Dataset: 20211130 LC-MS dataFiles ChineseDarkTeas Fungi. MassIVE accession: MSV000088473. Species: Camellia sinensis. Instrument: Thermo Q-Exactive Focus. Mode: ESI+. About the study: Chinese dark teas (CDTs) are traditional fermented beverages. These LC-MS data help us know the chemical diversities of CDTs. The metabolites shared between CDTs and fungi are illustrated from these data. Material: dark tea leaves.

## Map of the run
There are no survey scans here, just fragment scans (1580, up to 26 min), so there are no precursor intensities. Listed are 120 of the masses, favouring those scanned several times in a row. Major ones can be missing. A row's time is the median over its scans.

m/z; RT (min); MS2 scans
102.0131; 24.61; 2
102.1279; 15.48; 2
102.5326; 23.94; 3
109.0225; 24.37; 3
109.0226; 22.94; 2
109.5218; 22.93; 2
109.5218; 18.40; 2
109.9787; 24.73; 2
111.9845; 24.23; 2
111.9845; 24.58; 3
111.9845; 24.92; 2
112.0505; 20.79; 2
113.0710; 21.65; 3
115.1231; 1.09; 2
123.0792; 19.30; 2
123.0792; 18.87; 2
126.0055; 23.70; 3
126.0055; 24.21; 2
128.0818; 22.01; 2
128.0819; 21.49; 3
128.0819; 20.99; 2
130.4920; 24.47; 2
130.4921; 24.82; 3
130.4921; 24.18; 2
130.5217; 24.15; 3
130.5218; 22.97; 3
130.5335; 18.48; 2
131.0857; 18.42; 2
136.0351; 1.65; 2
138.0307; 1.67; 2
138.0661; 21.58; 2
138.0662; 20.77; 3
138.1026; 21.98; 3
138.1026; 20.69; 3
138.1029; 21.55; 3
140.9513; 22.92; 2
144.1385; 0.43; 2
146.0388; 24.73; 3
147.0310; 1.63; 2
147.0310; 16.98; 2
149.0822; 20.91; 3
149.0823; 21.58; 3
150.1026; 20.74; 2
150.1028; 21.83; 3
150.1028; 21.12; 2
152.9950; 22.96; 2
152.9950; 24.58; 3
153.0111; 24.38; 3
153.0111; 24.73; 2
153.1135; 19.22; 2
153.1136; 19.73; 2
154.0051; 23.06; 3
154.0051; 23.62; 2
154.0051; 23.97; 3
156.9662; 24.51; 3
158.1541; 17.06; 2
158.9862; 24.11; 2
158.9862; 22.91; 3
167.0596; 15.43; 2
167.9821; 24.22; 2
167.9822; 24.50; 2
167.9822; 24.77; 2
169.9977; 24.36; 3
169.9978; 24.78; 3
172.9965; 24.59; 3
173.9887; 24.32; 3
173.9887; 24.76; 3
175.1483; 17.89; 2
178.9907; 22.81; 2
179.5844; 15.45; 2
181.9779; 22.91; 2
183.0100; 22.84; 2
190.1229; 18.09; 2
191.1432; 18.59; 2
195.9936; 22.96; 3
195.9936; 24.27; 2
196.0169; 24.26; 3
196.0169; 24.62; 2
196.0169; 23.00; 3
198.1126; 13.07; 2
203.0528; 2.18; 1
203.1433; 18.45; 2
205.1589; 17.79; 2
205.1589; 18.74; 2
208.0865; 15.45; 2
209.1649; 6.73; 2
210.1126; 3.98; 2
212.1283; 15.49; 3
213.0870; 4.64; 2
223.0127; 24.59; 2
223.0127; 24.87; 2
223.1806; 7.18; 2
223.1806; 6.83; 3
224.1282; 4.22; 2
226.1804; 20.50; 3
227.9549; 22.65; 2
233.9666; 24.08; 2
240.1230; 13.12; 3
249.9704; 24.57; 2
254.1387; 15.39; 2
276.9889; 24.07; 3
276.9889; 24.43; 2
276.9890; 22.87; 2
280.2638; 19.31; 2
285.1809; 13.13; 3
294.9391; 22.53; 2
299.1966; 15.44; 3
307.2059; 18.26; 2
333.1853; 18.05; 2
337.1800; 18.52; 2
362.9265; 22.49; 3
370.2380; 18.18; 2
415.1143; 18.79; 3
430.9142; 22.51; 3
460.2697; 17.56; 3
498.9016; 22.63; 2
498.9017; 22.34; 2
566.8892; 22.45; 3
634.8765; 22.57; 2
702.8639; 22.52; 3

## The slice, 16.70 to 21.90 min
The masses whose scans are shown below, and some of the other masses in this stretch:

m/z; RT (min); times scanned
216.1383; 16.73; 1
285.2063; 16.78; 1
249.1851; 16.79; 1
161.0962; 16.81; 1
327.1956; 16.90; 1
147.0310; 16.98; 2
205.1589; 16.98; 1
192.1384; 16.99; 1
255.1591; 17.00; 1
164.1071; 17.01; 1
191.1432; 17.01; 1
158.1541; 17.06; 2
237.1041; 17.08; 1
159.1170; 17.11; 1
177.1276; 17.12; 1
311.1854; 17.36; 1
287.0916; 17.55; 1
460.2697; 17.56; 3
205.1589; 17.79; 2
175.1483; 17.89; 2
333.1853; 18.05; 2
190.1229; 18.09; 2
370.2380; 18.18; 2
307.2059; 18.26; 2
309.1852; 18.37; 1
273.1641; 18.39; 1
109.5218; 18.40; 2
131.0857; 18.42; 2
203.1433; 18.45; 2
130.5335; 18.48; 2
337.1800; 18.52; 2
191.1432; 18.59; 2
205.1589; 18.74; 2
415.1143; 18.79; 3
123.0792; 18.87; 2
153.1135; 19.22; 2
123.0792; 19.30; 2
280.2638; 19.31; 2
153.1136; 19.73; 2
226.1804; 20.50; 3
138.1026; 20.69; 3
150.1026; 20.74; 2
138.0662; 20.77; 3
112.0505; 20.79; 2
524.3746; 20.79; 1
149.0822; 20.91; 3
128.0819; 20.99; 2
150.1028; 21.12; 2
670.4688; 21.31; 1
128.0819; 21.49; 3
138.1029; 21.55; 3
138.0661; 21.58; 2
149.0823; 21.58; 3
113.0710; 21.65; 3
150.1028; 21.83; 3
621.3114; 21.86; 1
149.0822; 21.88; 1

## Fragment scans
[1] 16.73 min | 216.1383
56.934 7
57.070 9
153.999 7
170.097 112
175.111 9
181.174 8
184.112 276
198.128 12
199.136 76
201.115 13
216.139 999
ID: Ion C14H18NO+, likely [M+H]+ of C14H17NO; structure open. Estimated probability 0.87. Class: Quinolines and derivatives.
Peaks: 170.097: C12H12N+ (loss of C2H6O) | 184.112: C13H14N+ (loss of CH4O) | 198.128: C14H16N+ (loss of H2O) | 199.136: C14H17N+• | 216.139: C14H18NO+ precursor

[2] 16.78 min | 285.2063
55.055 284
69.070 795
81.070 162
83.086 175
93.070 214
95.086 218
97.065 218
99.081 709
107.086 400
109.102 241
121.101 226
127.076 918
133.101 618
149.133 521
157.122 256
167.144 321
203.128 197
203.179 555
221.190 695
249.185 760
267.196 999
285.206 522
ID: The ion is C16H29O4+. Estimated probability 1.00.
Peaks: 55.055: C4H7+ | 69.070: C5H9+ | 81.070: C6H9+ | 83.086: C6H11+ | 93.070: C7H9+ (loss of C9H20O4) | 95.086: C7H11+ (loss of C9H18O4) | 97.065: C6H9O+ (loss of C10H20O3) | 99.081: C6H11O+ (loss of C10H18O3) | 107.086: C8H11+ (loss of C8H18O4) | 109.102: C8H13+ (loss of C8H16O4) | 121.101: C9H13+ (loss of C7H16O4) | 127.076: C7H11O2+ (loss of C9H18O2) | 133.101: C10H13+ | 149.133: C11H17+ (loss of C5H12O4) | 157.122: C9H17O2+ (loss of C7H12O2) | 167.144: C11H19O+ (loss of C5H10O3) | 203.128: C10H19O4+ (loss of C6H10) | 203.179: C15H23+ | 221.190: C15H25O+ (loss of CH2O2 + H2O) | 249.185: C16H25O2+ (loss of 2 H2O) | 267.196: C16H27O3+ (loss of H2O) | 285.206: C16H29O4+ precursor

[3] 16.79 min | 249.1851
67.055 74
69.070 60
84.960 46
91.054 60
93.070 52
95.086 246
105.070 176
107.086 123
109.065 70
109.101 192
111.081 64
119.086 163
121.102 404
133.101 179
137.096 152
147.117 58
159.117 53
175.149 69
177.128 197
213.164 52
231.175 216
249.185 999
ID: The ion is C16H25O2+. Estimated probability 0.99.
Peaks: 67.055: C5H7+ (loss of C11H18O2) | 69.070: C5H9+ (loss of C11H16O2) | 91.054: C7H7+ (loss of C9H18O2) | 93.070: C7H9+ (loss of C9H16O2) | 95.086: C7H11+ (loss of C9H14O2) | 105.070: C8H9+ (loss of C8H16O2) | 107.086: C8H11+ (loss of C8H14O2) | 109.065: C7H9O+ (loss of C9H16O) | 109.101: C8H13+ (loss of C8H12O2) | 111.081: C7H11O+ (loss of C9H14O) | 119.086: C9H11+ (loss of C7H14O2) | 121.102: C9H13+ (loss of C7H12O2) | 133.101: C10H13+ (loss of C6H12O2) | 137.096: C9H13O+ (loss of C7H12O) | 147.117: C11H15+ (loss of C5H10O2) | 159.117: C12H15+ (loss of C4H10O2) | 175.149: C13H19+ (loss of C3H6O2) | 177.128: C12H17O+ (loss of C4H8O) | 213.164: C16H21+ (loss of 2 H2O) | 231.175: C16H23O+ (loss of H2O) | 249.185: C16H25O2+ precursor

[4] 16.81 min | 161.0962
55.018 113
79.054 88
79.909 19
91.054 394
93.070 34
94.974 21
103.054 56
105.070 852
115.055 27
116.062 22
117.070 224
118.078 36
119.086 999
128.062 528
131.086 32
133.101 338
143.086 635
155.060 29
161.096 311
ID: The ion is C11H13O+. Estimated probability 1.00.
Peaks: 55.018: C3H3O+ (loss of C8H10) | 79.054: C6H7+ (loss of C5H6O) | 91.054: C7H7+ (loss of C4H6O) | 103.054: C8H7+ (loss of C3H6O) | 105.070: C8H9+ (loss of C3H4O) | 117.070: C9H9+ (loss of C2H4O) | 119.086: C9H11+ (loss of C2H2O) | 128.062: C10H8+• | 133.101: C10H13+ (loss of CO) | 143.086: C11H11+ (loss of H2O) | 161.096: C11H13O+ precursor

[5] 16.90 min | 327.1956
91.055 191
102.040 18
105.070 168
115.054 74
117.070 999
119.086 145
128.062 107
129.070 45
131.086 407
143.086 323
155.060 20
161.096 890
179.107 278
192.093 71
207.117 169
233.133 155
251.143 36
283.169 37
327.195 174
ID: The ion is C21H27O3+. Estimated probability 1.00. Class: Benzene and substituted derivatives.
Peaks: 91.055: C7H7+ | 105.070: C8H9+ | 115.054: C9H7+ | 117.070: C9H9+ | 119.086: C9H11+ | 128.062: C10H8+• | 129.070: C10H9+ (loss of C11H18O3) | 131.086: C10H11+ (loss of C11H16O3) | 143.086: C11H11+ (loss of C10H16O3) | 161.096: C11H13O+ (loss of C10H14O2) | 179.107: C11H15O2+ (loss of C10H12O) | 207.117: C16H15+ (loss of C5H12O3) | 233.133: C18H17+ | 327.195: C21H27O3+ precursor

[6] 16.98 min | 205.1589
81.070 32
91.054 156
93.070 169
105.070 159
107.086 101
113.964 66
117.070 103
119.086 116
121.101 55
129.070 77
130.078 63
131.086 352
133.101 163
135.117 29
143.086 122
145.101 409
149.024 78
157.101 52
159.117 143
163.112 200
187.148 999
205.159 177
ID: The ion is C14H21O+. Estimated probability 1.00.
Candidates for C14H22O2 [M+H-H2O]+, with the chance of each: 1-[3-(2-hydroxy-2-methylpropyl)phenyl]-2-methylpropan-2-ol, CC(C)(O)Cc1cccc(CC(C)(C)O)c1, p=6% | 1-[4-(2-hydroxy-2-methylpropyl)phenyl]-2-methylpropan-2-ol, CC(C)(O)Cc1ccc(CC(C)(C)O)cc1, p=4% | 1-[4-(1-hydroxy-2-methylpropyl)phenyl]-2-methylpropan-1-ol, CC(C)C(O)c1ccc(C(O)C(C)C)cc1, p=3% | none of these, p=87%
Peaks: 91.054: C7H7+ (loss of C7H14O) | 93.070: C7H9+ (loss of C7H12O) | 105.070: C8H9+ (loss of C6H12O) | 107.086: C8H11+ (loss of C6H10O) | 117.070: C9H9+ (loss of C5H12O) | 119.086: C9H11+ (loss of C5H10O) | 121.101: C9H13+ (loss of C5H8O) | 131.086: C10H11+ (loss of C4H10O) | 133.101: C10H13+ (loss of C4H8O) | 143.086: C11H11+ | 145.101: C11H13+ (loss of C3H8O) | 157.101: C12H13+ | 159.117: C12H15+ (loss of C2H6O) | 163.112: C11H15O+ (loss of C3H6) | 187.148: C14H19+ (loss of H2O) | 205.159: C14H21O+ precursor

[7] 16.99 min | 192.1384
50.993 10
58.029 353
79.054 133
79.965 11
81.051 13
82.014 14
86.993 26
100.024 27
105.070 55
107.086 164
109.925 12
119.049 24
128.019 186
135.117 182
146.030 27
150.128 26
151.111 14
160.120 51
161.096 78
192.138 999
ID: Ion C12H18NO+, likely [M+H]+ of C12H17NO; structure open. Estimated probability 0.97. Class: Benzene and substituted derivatives.
Candidates for C12H17NO [M+H]+, with the chance of each: 3,4-diethyl-N-methylbenzamide, CCc1ccc(C(=O)NC)cc1CC, p=8% | 3,5-diethyl-N-methylbenzamide, CCc1cc(CC)cc(C(=O)NC)c1, p=6% | none of these, p=86%
Peaks: 58.029: C2H4NO+ (loss of C10H14) | 79.054: C6H7+ (loss of C6H11NO) | 105.070: C8H9+ (loss of C4H9NO) | 107.086: C8H11+ (loss of C4H7NO) | 119.049: C8H7O+ (loss of C4H11N) | 135.117: C10H15+ (loss of C2H3NO) | 150.128: C10H16N+ (loss of C2H2O) | 161.096: C11H13O+ (loss of CH5N) | 192.138: C12H18NO+ precursor

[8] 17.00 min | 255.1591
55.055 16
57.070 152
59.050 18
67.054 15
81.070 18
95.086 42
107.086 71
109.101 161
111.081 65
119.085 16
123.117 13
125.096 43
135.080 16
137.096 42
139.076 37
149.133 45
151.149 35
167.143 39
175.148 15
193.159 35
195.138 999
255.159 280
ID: Ion C14H23O4+, likely [M+H]+ of C14H22O4; structure open. Estimated probability 0.90.
Peaks: 57.070: C4H9+ (loss of C10H14O4) | 95.086: C7H11+ (loss of C7H12O4) | 107.086: C8H11+ (loss of C6H12O4) | 109.101: C8H13+ (loss of C6H10O4) | 111.081: C7H11O+ (loss of C7H12O3) | 125.096: C8H13O+ (loss of C6H10O3) | 137.096: C9H13O+ (loss of C5H10O3) | 149.133: C11H17+ (loss of C3H6O4) | 195.138: C12H19O2+ (loss of C2H4O2) | 255.159: C14H23O4+ precursor

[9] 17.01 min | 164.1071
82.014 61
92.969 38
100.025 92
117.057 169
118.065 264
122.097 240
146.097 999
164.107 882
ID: Ion C10H14NO+, likely [M+H]+ of C10H13NO; structure open. Estimated probability 0.98.
Peaks: 117.057: C8H7N+• | 118.065: C8H8N+ (loss of C2H6O) | 122.097: C8H12N+ (loss of C2H2O) | 146.097: C10H12N+ (loss of H2O) | 164.107: C10H14NO+ precursor

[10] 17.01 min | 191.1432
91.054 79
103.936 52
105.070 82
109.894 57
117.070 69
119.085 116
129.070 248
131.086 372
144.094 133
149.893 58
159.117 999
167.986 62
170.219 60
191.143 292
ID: The ion is C13H19O+. Estimated probability 1.00. Class: Benzene and substituted derivatives.
Peaks: 91.054: C7H7+ (loss of C6H12O) | 105.070: C8H9+ (loss of C5H10O) | 117.070: C9H9+ (loss of C4H10O) | 119.085: C9H11+ (loss of C4H8O) | 129.070: C10H9+ | 131.086: C10H11+ (loss of C3H8O) | 144.094: C11H12+• | 159.117: C12H15+ (loss of CH4O) | 191.143: C13H19O+ precursor

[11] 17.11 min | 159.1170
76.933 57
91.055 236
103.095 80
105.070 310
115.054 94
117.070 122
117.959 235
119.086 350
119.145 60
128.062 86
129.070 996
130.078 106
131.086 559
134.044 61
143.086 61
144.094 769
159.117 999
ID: The ion is C12H15+. Estimated probability 1.00.
Peaks: 91.055: C7H7+ (loss of C5H8) | 105.070: C8H9+ (loss of C4H6) | 115.054: C9H7+ (loss of C3H8) | 117.070: C9H9+ (loss of C3H6) | 119.086: C9H11+ (loss of C3H4) | 129.070: C10H9+ (loss of C2H6) | 130.078: C10H10+• | 131.086: C10H11+ (loss of C2H4) | 143.086: C11H11+ (loss of CH4) | 144.094: C11H12+• | 159.117: C12H15+ precursor

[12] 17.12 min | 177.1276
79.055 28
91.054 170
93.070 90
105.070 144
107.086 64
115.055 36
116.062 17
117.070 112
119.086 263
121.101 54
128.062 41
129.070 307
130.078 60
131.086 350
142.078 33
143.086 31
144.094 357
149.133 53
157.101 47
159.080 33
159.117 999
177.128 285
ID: Ion C12H17O+, likely [M+H]+ of C12H16O; structure open. Estimated probability 0.72.
Peaks: 91.054: C7H7+ (loss of C5H10O) | 93.070: C7H9+ (loss of C5H8O) | 105.070: C8H9+ (loss of C4H8O) | 107.086: C8H11+ (loss of C4H6O) | 117.070: C9H9+ (loss of C3H8O) | 119.086: C9H11+ (loss of C3H6O) | 121.101: C9H13+ (loss of C3H4O) | 129.070: C10H9+ | 131.086: C10H11+ (loss of C2H6O) | 144.094: C11H12+• | 149.133: C11H17+ (loss of CO) | 159.117: C12H15+ (loss of H2O) | 177.128: C12H17O+ precursor

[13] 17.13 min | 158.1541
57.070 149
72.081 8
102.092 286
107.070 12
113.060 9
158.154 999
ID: Ion C9H20NO+, likely [M+H]+ of C9H19NO; structure open. Estimated probability 0.93.
Candidates for C9H19NO [M+H]+, with the chance of each: N,N-dibutylformamide, CCCCN(C=O)CCCC, p=40% | N-tert-butyl-2,2-dimethylpropanamide, CC(C)(C)NC(=O)C(C)(C)C, p=6% | none of these, p=54%
Peaks: 57.070: C4H9+ (loss of C5H11NO) | 102.092: C5H12NO+ (loss of C4H8) | 158.154: C9H20NO+ precursor

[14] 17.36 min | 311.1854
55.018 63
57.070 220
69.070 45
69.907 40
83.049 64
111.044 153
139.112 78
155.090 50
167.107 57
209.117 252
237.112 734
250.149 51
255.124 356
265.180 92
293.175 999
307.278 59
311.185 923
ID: Ion C17H27O5+, likely [M+H]+ of C17H26O5; structure open. Estimated probability 0.82.
Peaks: 55.018: C3H3O+ | 57.070: C4H9+ | 69.070: C5H9+ | 83.049: C5H7O+ | 111.044: C6H7O2+ | 139.112: C9H15O+ (loss of C8H12O4) | 167.107: C10H15O2+ (loss of C7H12O3) | 209.117: C12H17O3+ (loss of C5H10O2) | 237.112: C13H17O4+ (loss of C4H10O) | 255.124: C13H19O5+ (loss of C4H8) | 265.180: C16H25O3+ (loss of CH2O2) | 293.175: C17H25O4+ (loss of H2O) | 311.185: C17H27O5+ precursor

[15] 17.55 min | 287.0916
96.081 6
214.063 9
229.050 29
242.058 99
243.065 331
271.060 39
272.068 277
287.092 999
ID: Ion C16H15O5+, likely [M+H]+ of C16H14O5; structure open. Estimated probability 0.87.
Candidates for C16H14O5 [M+H]+, with the chance of each: Heminigerone, COc1cc(OC)c2c(O)c3c(=O)cc(C)oc3cc2c1, p=27% | Flavasperone, COc1cc(OC)c2c(c1)cc(O)c1c(=O)cc(C)oc12, p=20% | Lichexanthone, COc1cc(C)c2c(=O)c3c(O)cc(OC)cc3oc2c1, p=8% | 1-hydroxy-6,8-dimethoxy-3-methylxanthone, COc1cc(OC)c2c(=O)c3c(O)cc(C)cc3oc2c1, p=6% | 5-hydroxy-8,10-dimethoxy-3-methylbenzo[f]chromen-1-one, COc1cc(OC)c2c(c1)cc(O)c1oc(C)cc(=O)c12, p=3% | none of these, p=36%
Peaks: 229.050: C13H9O4+ (loss of C3H6O) | 242.058: C14H10O4+• | 243.065: C14H11O4+ (loss of C2H4O) | 271.060: C15H11O5+ (loss of CH4) | 272.068: C15H12O5+• | 287.092: C16H15O5+ precursor

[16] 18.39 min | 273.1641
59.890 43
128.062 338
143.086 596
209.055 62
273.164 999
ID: The ion is C21H21+. Estimated probability 0.96.
Peaks: 128.062: C10H8+• | 143.086: C11H11+ (loss of C10H10) | 273.164: C21H21+ precursor

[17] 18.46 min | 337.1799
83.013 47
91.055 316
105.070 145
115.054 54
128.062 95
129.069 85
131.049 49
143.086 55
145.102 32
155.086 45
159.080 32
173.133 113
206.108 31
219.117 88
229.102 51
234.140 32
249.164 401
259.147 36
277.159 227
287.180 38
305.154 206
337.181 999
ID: The ion is C22H25O3+. Estimated probability 0.98.
Peaks: 83.013: C4H3O2+ | 91.055: C7H7+ | 105.070: C8H9+ | 115.054: C9H7+ | 128.062: C10H8+• | 129.069: C10H9+ | 131.049: C9H7O+ | 143.086: C11H11+ (loss of C11H14O3) | 145.102: C11H13+ (loss of C11H12O3) | 155.086: C12H11+ (loss of C10H14O3) | 173.133: C13H17+ (loss of C9H8O3) | 219.117: C17H15+ (loss of C5H10O3) | 249.164: C19H21+ (loss of C3H4O3) | 277.159: C20H21O+ (loss of C2H4O2) | 305.154: C21H21O2+ (loss of CH4O) | 337.181: C22H25O3+ precursor

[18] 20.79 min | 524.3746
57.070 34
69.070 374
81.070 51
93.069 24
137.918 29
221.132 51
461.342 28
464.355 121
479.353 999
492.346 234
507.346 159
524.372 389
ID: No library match. Candidate ion formulas, none certain: C33H50NO4+, score 0.72. If C33H50NO4+: peaks explained: 507.346 C33H47O4+, 479.353 C32H47O3+, 221.132 C17H17+, 81.070 C6H9+, 69.070 C5H9+. Losses from the precursor: CH3NO to 479.353, C2H4O2 to 464.355.

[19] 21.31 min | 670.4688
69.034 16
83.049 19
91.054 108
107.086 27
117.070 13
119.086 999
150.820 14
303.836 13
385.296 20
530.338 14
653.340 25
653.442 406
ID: Ion formula probably C40H64NO7+. Estimated probability 0.77.
Peaks: 91.054: C7H7+ | 119.086: C9H11+ | 653.442: C40H61O7+ (loss of NH3)

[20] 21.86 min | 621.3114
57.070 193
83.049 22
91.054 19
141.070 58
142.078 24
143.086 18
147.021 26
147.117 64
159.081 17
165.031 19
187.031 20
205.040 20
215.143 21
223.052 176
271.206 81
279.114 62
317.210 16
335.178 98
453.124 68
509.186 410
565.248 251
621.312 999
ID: Ion C33H51O7P2+, likely [M+H]+ of C33H50O7P2; structure open. Estimated probability 0.95.
Peaks: 57.070: C4H9+ | 83.049: C5H7O+ | 91.054: C7H7+ | 141.070: C11H9+ | 143.086: C11H11+ | 147.021: C5H8O3P+ | 147.117: C11H15+ | 159.081: C11H11O+ | 165.031: C5H10O4P+ | 205.040: C4H15O5P2+ | 215.143: C15H19O+ | 223.052: C11H12O3P+ | 271.206: C19H27O+ | 279.114: C15H20O3P+ | 335.178: C19H28O3P+ | 453.124: C21H27O7P2+ (loss of C12H24) | 509.186: C25H35O7P2+ (loss of C8H16) | 565.248: C29H43O7P2+ (loss of C4H8) | 621.312: C33H51O7P2+ precursor

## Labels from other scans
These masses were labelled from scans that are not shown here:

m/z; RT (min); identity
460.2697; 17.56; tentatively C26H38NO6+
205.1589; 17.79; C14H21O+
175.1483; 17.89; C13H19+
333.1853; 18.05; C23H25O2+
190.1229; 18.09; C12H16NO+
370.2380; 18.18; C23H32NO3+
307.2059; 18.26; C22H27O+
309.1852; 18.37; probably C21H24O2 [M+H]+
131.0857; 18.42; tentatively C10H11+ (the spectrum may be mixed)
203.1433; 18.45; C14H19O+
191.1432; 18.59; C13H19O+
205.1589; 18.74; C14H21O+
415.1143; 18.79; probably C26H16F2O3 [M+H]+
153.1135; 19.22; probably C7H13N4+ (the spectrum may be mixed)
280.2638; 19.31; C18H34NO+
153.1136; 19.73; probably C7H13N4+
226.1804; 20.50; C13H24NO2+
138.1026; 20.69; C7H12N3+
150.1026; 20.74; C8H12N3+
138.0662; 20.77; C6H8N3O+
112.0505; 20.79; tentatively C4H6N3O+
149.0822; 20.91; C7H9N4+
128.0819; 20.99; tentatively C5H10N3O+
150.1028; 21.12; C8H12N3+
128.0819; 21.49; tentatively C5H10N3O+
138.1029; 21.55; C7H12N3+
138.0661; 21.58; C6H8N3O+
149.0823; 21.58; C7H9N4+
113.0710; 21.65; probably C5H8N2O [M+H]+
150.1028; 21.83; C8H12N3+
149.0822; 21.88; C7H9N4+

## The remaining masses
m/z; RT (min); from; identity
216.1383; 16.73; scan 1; probably C14H17NO [M+H]+
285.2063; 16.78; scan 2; C16H29O4+
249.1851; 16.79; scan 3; C16H25O2+
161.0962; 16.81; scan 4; C11H13O+
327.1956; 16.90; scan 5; C21H27O3+
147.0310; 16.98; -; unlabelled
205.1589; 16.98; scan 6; C14H21O+
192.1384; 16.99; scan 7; probably C12H17NO [M+H]+
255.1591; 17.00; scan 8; probably C14H22O4 [M+H]+
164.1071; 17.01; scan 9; probably C10H13NO [M+H]+
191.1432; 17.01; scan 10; C13H19O+
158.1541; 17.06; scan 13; probably C9H19NO [M+H]+
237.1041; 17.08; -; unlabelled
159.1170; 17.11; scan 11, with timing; probably [M+H-H2O]+ of the molecule that gives 177.1276 (C12H16O)
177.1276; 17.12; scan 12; probably C12H16O [M+H]+
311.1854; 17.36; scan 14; probably C17H26O5 [M+H]+
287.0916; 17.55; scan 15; probably C16H14O5 [M+H]+
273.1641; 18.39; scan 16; C21H21+
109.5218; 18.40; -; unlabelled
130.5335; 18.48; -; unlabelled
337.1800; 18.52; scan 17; C22H25O3+
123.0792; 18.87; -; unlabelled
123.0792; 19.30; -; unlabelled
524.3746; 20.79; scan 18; unlabelled
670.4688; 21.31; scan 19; tentatively C40H64NO7+
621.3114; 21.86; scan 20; probably C33H50O7P2 [M+H]+

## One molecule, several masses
- At 17.12 min, 2 masses probably come from one molecule, C12H16O: 177.1276 [M+H]+ and 159.1170 [M+H-H2O]+.